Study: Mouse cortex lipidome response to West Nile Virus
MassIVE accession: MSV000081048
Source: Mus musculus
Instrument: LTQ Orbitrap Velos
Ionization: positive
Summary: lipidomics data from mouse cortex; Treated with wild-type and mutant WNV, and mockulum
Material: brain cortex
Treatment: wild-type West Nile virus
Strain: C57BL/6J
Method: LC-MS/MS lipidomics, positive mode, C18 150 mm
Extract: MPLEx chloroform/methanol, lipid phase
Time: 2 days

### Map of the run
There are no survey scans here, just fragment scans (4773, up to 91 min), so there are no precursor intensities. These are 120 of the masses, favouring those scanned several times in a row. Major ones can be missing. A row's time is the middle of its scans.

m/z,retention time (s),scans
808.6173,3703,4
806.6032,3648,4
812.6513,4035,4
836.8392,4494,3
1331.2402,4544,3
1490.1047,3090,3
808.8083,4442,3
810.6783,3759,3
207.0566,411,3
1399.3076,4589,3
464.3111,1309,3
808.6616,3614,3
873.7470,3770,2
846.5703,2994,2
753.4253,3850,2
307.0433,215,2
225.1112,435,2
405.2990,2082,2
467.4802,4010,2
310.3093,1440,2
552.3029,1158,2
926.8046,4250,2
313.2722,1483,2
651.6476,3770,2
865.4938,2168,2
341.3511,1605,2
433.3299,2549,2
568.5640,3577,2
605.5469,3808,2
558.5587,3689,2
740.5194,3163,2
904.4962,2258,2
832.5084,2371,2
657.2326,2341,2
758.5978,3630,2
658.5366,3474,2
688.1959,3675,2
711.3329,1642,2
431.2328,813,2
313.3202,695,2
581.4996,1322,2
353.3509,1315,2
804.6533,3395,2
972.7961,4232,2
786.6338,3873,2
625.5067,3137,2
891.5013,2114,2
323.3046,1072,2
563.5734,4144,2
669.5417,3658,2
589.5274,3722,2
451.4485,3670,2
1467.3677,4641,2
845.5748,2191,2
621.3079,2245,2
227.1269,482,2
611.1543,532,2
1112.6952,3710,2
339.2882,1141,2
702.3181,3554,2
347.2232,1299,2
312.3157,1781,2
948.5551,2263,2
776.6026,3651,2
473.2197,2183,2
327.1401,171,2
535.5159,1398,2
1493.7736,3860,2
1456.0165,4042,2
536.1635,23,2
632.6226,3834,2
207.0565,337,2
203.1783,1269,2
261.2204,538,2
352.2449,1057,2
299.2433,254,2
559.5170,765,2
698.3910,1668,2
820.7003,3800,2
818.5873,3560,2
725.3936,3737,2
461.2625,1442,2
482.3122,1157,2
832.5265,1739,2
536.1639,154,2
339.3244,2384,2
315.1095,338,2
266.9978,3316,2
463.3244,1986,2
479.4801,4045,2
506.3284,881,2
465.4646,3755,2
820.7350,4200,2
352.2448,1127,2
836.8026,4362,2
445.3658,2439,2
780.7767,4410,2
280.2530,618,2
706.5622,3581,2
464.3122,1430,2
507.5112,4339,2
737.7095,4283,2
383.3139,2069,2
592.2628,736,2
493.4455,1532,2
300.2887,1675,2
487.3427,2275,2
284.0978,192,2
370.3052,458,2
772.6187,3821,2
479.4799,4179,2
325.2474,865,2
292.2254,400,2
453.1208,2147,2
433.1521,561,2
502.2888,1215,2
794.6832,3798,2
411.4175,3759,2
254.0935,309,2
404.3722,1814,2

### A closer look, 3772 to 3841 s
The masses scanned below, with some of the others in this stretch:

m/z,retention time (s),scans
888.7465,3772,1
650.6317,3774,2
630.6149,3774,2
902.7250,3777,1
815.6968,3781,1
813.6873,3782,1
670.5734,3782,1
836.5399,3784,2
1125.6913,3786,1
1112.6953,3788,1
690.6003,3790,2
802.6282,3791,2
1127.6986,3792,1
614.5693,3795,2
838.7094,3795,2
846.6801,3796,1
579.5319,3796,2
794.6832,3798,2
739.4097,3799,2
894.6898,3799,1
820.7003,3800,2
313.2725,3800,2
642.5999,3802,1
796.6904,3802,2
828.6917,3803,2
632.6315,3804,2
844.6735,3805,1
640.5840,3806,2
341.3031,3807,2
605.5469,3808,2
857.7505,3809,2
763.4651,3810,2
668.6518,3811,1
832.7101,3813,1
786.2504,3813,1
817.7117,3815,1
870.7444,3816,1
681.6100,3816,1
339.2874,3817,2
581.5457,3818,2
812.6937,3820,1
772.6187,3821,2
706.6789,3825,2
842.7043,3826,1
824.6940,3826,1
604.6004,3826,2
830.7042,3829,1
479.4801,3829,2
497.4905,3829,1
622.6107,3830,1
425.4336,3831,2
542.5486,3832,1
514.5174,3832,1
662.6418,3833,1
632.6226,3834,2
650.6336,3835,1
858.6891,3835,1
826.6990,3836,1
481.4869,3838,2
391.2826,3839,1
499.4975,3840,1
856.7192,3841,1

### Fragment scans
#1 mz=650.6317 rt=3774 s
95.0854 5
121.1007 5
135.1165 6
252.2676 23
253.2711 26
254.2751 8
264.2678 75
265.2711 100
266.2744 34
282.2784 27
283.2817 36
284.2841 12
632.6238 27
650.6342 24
Ion formula probably C42H82NO3+. What was isolated is the M+2 isotope of that ion.

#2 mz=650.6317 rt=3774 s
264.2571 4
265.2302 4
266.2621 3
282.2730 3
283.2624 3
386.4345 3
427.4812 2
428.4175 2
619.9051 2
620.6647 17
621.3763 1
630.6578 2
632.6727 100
Likely inorganic or metal-containing ion.

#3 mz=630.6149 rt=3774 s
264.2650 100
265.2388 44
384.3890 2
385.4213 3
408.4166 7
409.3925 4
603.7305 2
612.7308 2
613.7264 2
Ion formula probably C42H80NO2+.

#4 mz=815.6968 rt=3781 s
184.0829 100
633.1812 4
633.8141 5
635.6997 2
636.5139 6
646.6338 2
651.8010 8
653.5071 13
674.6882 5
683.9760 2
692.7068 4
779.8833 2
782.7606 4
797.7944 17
A weak lead: PE-Cer 45:1;O2, C47H95N2O6P, [M+H]+.
Peak assignments:
  184.0829 = C8H12N2O3+•

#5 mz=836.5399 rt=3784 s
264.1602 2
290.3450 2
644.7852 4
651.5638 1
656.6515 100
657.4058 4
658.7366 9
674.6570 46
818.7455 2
Ion formula probably C46H79NO10P+. A better scan would help confirm this. Some main peaks are unassigned, so the spectrum may be mixed.

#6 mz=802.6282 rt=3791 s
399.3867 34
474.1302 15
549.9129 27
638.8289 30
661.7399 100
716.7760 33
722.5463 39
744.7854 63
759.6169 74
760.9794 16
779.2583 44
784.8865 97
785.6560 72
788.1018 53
The ion is C45H89NO8P+. A better scan would help confirm this.

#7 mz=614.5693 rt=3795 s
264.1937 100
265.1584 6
Ion formula probably C37H76NO5+.

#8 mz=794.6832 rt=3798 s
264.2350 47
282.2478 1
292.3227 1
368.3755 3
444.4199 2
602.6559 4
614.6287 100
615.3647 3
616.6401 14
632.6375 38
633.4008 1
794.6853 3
The ion is C48H92NO7+. A better scan would help confirm this.

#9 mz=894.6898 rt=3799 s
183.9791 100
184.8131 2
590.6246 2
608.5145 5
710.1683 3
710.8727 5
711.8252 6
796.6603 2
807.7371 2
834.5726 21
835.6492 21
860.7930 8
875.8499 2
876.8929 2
Likely the lipid PC 44:4 (C52H96NO8P, [M+H]+). A better scan would help confirm this.
Peak assignments:
  608.5145 = C37H71NO3P+

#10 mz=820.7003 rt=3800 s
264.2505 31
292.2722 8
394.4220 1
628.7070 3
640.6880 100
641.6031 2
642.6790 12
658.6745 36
Ion C50H94NO7+, likely [M+H-H2O]+ of C50H95NO8; structure open. A better scan would help confirm this.

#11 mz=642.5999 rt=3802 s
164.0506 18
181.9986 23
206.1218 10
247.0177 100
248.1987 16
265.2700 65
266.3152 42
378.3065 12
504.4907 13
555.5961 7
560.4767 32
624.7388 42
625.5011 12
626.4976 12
Ion formula probably C39H80NO5+.

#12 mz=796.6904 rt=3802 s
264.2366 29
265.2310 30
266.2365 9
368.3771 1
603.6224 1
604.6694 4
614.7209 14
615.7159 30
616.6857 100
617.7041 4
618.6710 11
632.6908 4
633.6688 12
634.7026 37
Ion formula probably C48H92NO7+. What was isolated is the M+2 isotope of that ion.

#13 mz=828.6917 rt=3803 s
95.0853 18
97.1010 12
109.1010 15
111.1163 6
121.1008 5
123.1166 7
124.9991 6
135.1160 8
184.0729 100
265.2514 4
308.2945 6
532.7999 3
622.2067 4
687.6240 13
Low-mass fragments fit 135.1160 C10H15+, 123.1166 C9H15+, 121.1008 C9H13+, 111.1163 C8H15+, 109.1010 C8H13+, 97.1010 C7H13+, 95.0853 C7H11+. Formula: undetermined. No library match.

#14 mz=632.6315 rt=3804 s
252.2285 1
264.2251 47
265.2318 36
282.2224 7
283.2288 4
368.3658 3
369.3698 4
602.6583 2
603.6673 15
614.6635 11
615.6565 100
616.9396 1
Ion formula probably C42H82NO2+. A better scan would help confirm this. Some main peaks are unassigned, so the spectrum may be mixed.

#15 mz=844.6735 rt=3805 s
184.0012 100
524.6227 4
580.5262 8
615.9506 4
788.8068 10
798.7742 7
Ion C48H95NO8P+, likely [M+H]+ of C48H94NO8P; structure open. A better scan would help confirm this.
Peak assignments:
  184.0012 = C3H7NO6P+
  580.5262 = C36H70NO4+

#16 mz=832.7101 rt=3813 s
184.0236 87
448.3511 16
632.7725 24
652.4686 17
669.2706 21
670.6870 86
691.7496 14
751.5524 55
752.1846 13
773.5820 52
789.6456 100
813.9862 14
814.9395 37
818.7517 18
Ion formula probably C48H96NO9+. What was isolated is the M+2 isotope of that ion.

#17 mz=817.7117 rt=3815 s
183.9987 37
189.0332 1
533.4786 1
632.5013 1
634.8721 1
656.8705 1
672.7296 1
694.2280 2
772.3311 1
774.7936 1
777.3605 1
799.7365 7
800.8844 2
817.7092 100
Ion formula probably C47H98N2O6P+. A better scan would help confirm this.

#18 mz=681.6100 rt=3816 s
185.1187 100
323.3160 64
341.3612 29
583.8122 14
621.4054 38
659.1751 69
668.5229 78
Ion formula probably C41H81N2O5+. A better scan would help confirm this.

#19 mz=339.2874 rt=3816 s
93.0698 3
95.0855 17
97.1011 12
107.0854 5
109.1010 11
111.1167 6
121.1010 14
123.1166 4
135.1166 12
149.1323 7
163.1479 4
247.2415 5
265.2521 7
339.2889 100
Ion C21H39O3+, likely [M+H-H2O]+ of C21H40O4; structure open.
Peak assignments:
  93.0698 = C7H9+
  95.0855 = C7H11+
  97.1011 = C7H13+
  107.0854 = C8H11+
  109.1010 = C8H13+
  111.1167 = C8H15+
  121.1010 = C9H13+
  123.1166 = C9H15+
  135.1166 = C10H15+
  149.1323 = C11H17+
  163.1479 = C12H19+
  247.2415 = C18H31+
  265.2521 = C18H33O+
  339.2889 = precursor

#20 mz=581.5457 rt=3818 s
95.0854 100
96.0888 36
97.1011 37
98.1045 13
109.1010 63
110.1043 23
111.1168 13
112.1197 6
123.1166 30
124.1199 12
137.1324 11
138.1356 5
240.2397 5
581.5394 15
Low-mass fragments fit 137.1324 C10H17+, 123.1166 C9H15+, 111.1168 C8H15+, 109.1010 C8H13+, 97.1011 C7H13+, 95.0854 C7H11+. Tentative formulas, best first: C37H73O4+, score 0.17. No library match.

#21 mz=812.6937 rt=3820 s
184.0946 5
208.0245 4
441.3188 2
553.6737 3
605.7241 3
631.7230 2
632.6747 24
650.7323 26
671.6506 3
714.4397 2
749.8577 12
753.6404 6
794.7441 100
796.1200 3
Ion formula probably C48H94NO8+. Some main peaks are unassigned, so the spectrum may be mixed.

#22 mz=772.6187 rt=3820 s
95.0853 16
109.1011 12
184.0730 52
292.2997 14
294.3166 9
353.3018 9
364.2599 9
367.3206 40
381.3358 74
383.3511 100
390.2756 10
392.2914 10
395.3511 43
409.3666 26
Level 3: PC O-36:2 | C44H86NO7P | [M+H]+.
Peak assignments:
  95.0853 = C7H11+
  109.1011 = C8H13+
  184.0730 = C5H15NO4P+
  292.2997 = C20H38N+
  364.2599 = C18H39NO4P+
  367.3206 = C23H43O3+
  381.3358 = C24H45O3+
  383.3511 = C24H47O3+
  390.2756 = C20H41NO4P+
  392.2914 = C20H43NO4P+
  395.3511 = C25H47O3+
  409.3666 = C26H49O3+

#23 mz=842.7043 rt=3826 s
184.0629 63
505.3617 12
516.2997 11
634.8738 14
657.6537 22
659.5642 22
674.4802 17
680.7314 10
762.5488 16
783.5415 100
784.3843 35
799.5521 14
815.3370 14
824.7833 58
Ion formula probably C49H96NO9+. This ion alone may not settle the call.

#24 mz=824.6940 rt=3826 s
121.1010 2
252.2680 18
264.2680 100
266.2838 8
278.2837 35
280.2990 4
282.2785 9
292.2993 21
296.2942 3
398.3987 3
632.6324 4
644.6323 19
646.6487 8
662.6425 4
[M+H]+ of HexCer 43:2;O2, C49H93NO8 (rule-based lipid annotation).
Peak assignments:
  252.2680 = C17H34N+
  264.2680 = C18H34N+
  266.2838 = C18H36N+
  278.2837 = C19H36N+
  280.2990 = C19H38N+
  282.2785 = C18H36NO+
  292.2993 = C20H38N+
  632.6324 = C42H82NO2+
  644.6323 = C43H82NO2+
  646.6487 = C43H84NO2+
  662.6425 = C43H84NO3+

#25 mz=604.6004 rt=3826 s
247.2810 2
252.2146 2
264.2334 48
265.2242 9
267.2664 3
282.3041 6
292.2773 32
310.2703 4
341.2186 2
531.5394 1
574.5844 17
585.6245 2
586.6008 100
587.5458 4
The ion is C40H78NO2+. A better scan would help confirm this.

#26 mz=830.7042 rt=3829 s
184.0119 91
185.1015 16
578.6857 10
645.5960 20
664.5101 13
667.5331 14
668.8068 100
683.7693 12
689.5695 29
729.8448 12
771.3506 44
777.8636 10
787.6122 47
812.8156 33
Ion formula probably C48H96NO9+. A better scan would help confirm this. Some main peaks are unassigned, so the spectrum may be mixed.

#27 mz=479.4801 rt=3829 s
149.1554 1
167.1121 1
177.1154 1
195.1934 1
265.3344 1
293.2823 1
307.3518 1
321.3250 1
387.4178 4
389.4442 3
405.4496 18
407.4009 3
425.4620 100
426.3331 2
Ion formula probably C32H63O2+. A better scan would help confirm this. Some main peaks are unassigned, so the spectrum may be mixed.

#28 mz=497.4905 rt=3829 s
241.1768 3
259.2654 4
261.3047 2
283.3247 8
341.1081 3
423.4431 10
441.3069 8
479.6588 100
Ion formula probably C32H65O3+. A better scan would help confirm this. Some main peaks are unassigned, so the spectrum may be mixed.

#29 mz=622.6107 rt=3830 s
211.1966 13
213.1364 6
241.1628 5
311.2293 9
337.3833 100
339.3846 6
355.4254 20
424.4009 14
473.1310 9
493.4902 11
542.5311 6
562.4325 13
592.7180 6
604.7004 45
Ion formula probably C40H80NO3+.

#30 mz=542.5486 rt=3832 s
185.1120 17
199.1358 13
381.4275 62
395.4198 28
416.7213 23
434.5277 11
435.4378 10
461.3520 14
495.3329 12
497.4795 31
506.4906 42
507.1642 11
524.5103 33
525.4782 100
Ion formula probably C34H72NO3+. A better scan would help confirm this. Some main peaks are unassigned, so the spectrum may be mixed.

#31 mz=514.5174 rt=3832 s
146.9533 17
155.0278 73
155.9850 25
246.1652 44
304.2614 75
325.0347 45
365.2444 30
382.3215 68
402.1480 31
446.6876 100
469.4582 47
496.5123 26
Ion formula probably C32H68NO3+. A better scan would help confirm this.

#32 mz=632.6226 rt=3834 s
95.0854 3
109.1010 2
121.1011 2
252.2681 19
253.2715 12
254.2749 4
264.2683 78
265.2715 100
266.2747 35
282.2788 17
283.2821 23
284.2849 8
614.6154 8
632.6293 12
Ion formula probably C42H80NO2+. What was isolated is the M+2 isotope of that ion.

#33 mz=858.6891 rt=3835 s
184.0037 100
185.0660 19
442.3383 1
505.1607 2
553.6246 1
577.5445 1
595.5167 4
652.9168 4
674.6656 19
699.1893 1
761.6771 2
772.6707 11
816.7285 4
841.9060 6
Ion formula probably C49H97NO8P+. A better scan would help confirm this.

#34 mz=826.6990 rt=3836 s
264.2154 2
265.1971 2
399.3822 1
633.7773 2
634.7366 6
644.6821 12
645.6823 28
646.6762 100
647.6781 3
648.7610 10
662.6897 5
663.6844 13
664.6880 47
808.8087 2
Ion formula probably C49H94NO8+. What was isolated is the M+2 isotope of that ion.

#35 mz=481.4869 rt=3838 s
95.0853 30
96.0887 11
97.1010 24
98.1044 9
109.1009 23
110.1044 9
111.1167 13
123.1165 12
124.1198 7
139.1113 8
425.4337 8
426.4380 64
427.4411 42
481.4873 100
Low-mass fragments fit 139.1113 C9H15O+, 123.1165 C9H15+, 111.1167 C8H15+, 109.1009 C8H13+, 97.1010 C7H13+, 95.0853 C7H11+. Formula: undetermined. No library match.

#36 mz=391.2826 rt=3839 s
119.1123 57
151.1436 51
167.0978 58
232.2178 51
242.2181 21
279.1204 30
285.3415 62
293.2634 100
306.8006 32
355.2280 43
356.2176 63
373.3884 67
Ion formula probably C24H39O4+. A better scan would help confirm this.

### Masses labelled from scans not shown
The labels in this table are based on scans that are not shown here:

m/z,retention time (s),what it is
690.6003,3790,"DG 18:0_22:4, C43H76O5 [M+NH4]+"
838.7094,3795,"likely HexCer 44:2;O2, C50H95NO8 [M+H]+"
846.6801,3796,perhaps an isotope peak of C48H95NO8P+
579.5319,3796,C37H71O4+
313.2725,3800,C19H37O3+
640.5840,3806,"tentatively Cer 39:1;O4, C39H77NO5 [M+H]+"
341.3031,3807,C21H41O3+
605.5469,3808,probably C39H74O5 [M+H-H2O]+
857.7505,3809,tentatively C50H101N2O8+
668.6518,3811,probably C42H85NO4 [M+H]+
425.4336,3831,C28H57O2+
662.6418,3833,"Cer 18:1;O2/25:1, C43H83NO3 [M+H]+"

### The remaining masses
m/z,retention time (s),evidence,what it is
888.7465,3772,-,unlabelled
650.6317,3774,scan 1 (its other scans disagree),perhaps an isotope peak of C42H82NO3+
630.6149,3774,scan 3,tentatively C42H80NO2+
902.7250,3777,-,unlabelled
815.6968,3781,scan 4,"tentatively PE-Cer 45:1;O2, C47H95N2O6P [M+H]+"
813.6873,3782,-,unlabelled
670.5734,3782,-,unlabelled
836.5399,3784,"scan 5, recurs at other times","tentatively C46H79NO10P+ (the spectrum may be mixed) (perhaps background, or a peak's tail)"
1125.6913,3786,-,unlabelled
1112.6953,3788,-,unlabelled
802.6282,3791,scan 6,probably C45H89NO8P+
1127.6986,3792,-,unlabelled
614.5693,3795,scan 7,tentatively C37H76NO5+
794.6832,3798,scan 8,probably C48H92NO7+
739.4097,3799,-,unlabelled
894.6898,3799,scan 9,"likely PC 44:4, C52H96NO8P [M+H]+"
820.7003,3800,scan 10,probably C50H95NO8 [M+H-H2O]+
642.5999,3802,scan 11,tentatively C39H80NO5+
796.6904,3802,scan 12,perhaps an isotope peak of C48H92NO7+
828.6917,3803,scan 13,unlabelled
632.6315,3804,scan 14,tentatively C42H82NO2+ (the spectrum may be mixed)
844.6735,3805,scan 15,probably C48H94NO8P [M+H]+
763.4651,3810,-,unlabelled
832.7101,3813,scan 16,perhaps an isotope peak of C48H96NO9+
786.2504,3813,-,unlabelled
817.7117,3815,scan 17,tentatively C47H98N2O6P+
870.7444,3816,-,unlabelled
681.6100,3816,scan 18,tentatively C41H81N2O5+
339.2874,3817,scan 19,probably C21H40O4 [M+H-H2O]+
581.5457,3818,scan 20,unlabelled
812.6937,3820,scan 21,tentatively C48H94NO8+ (the spectrum may be mixed)
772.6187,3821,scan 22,"PC O-36:2, C44H86NO7P [M+H]+"
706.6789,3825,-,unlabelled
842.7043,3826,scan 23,tentatively C49H96NO9+
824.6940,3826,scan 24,"HexCer 43:2;O2, C49H93NO8 [M+H]+"
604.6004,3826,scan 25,probably C40H78NO2+
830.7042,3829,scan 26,tentatively C48H96NO9+ (the spectrum may be mixed)
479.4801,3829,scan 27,tentatively C32H63O2+ (the spectrum may be mixed)
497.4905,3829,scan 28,tentatively C32H65O3+ (the spectrum may be mixed)
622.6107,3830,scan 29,tentatively C40H80NO3+
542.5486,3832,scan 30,tentatively C34H72NO3+ (the spectrum may be mixed)
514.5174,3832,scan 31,tentatively C32H68NO3+
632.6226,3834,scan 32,perhaps an isotope peak of C42H80NO2+
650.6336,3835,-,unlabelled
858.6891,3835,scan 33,tentatively C49H97NO8P+
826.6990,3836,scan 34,perhaps an isotope peak of C49H94NO8+
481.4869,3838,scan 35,unlabelled
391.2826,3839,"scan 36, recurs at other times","tentatively C24H39O4+ (perhaps background, or a peak's tail)"
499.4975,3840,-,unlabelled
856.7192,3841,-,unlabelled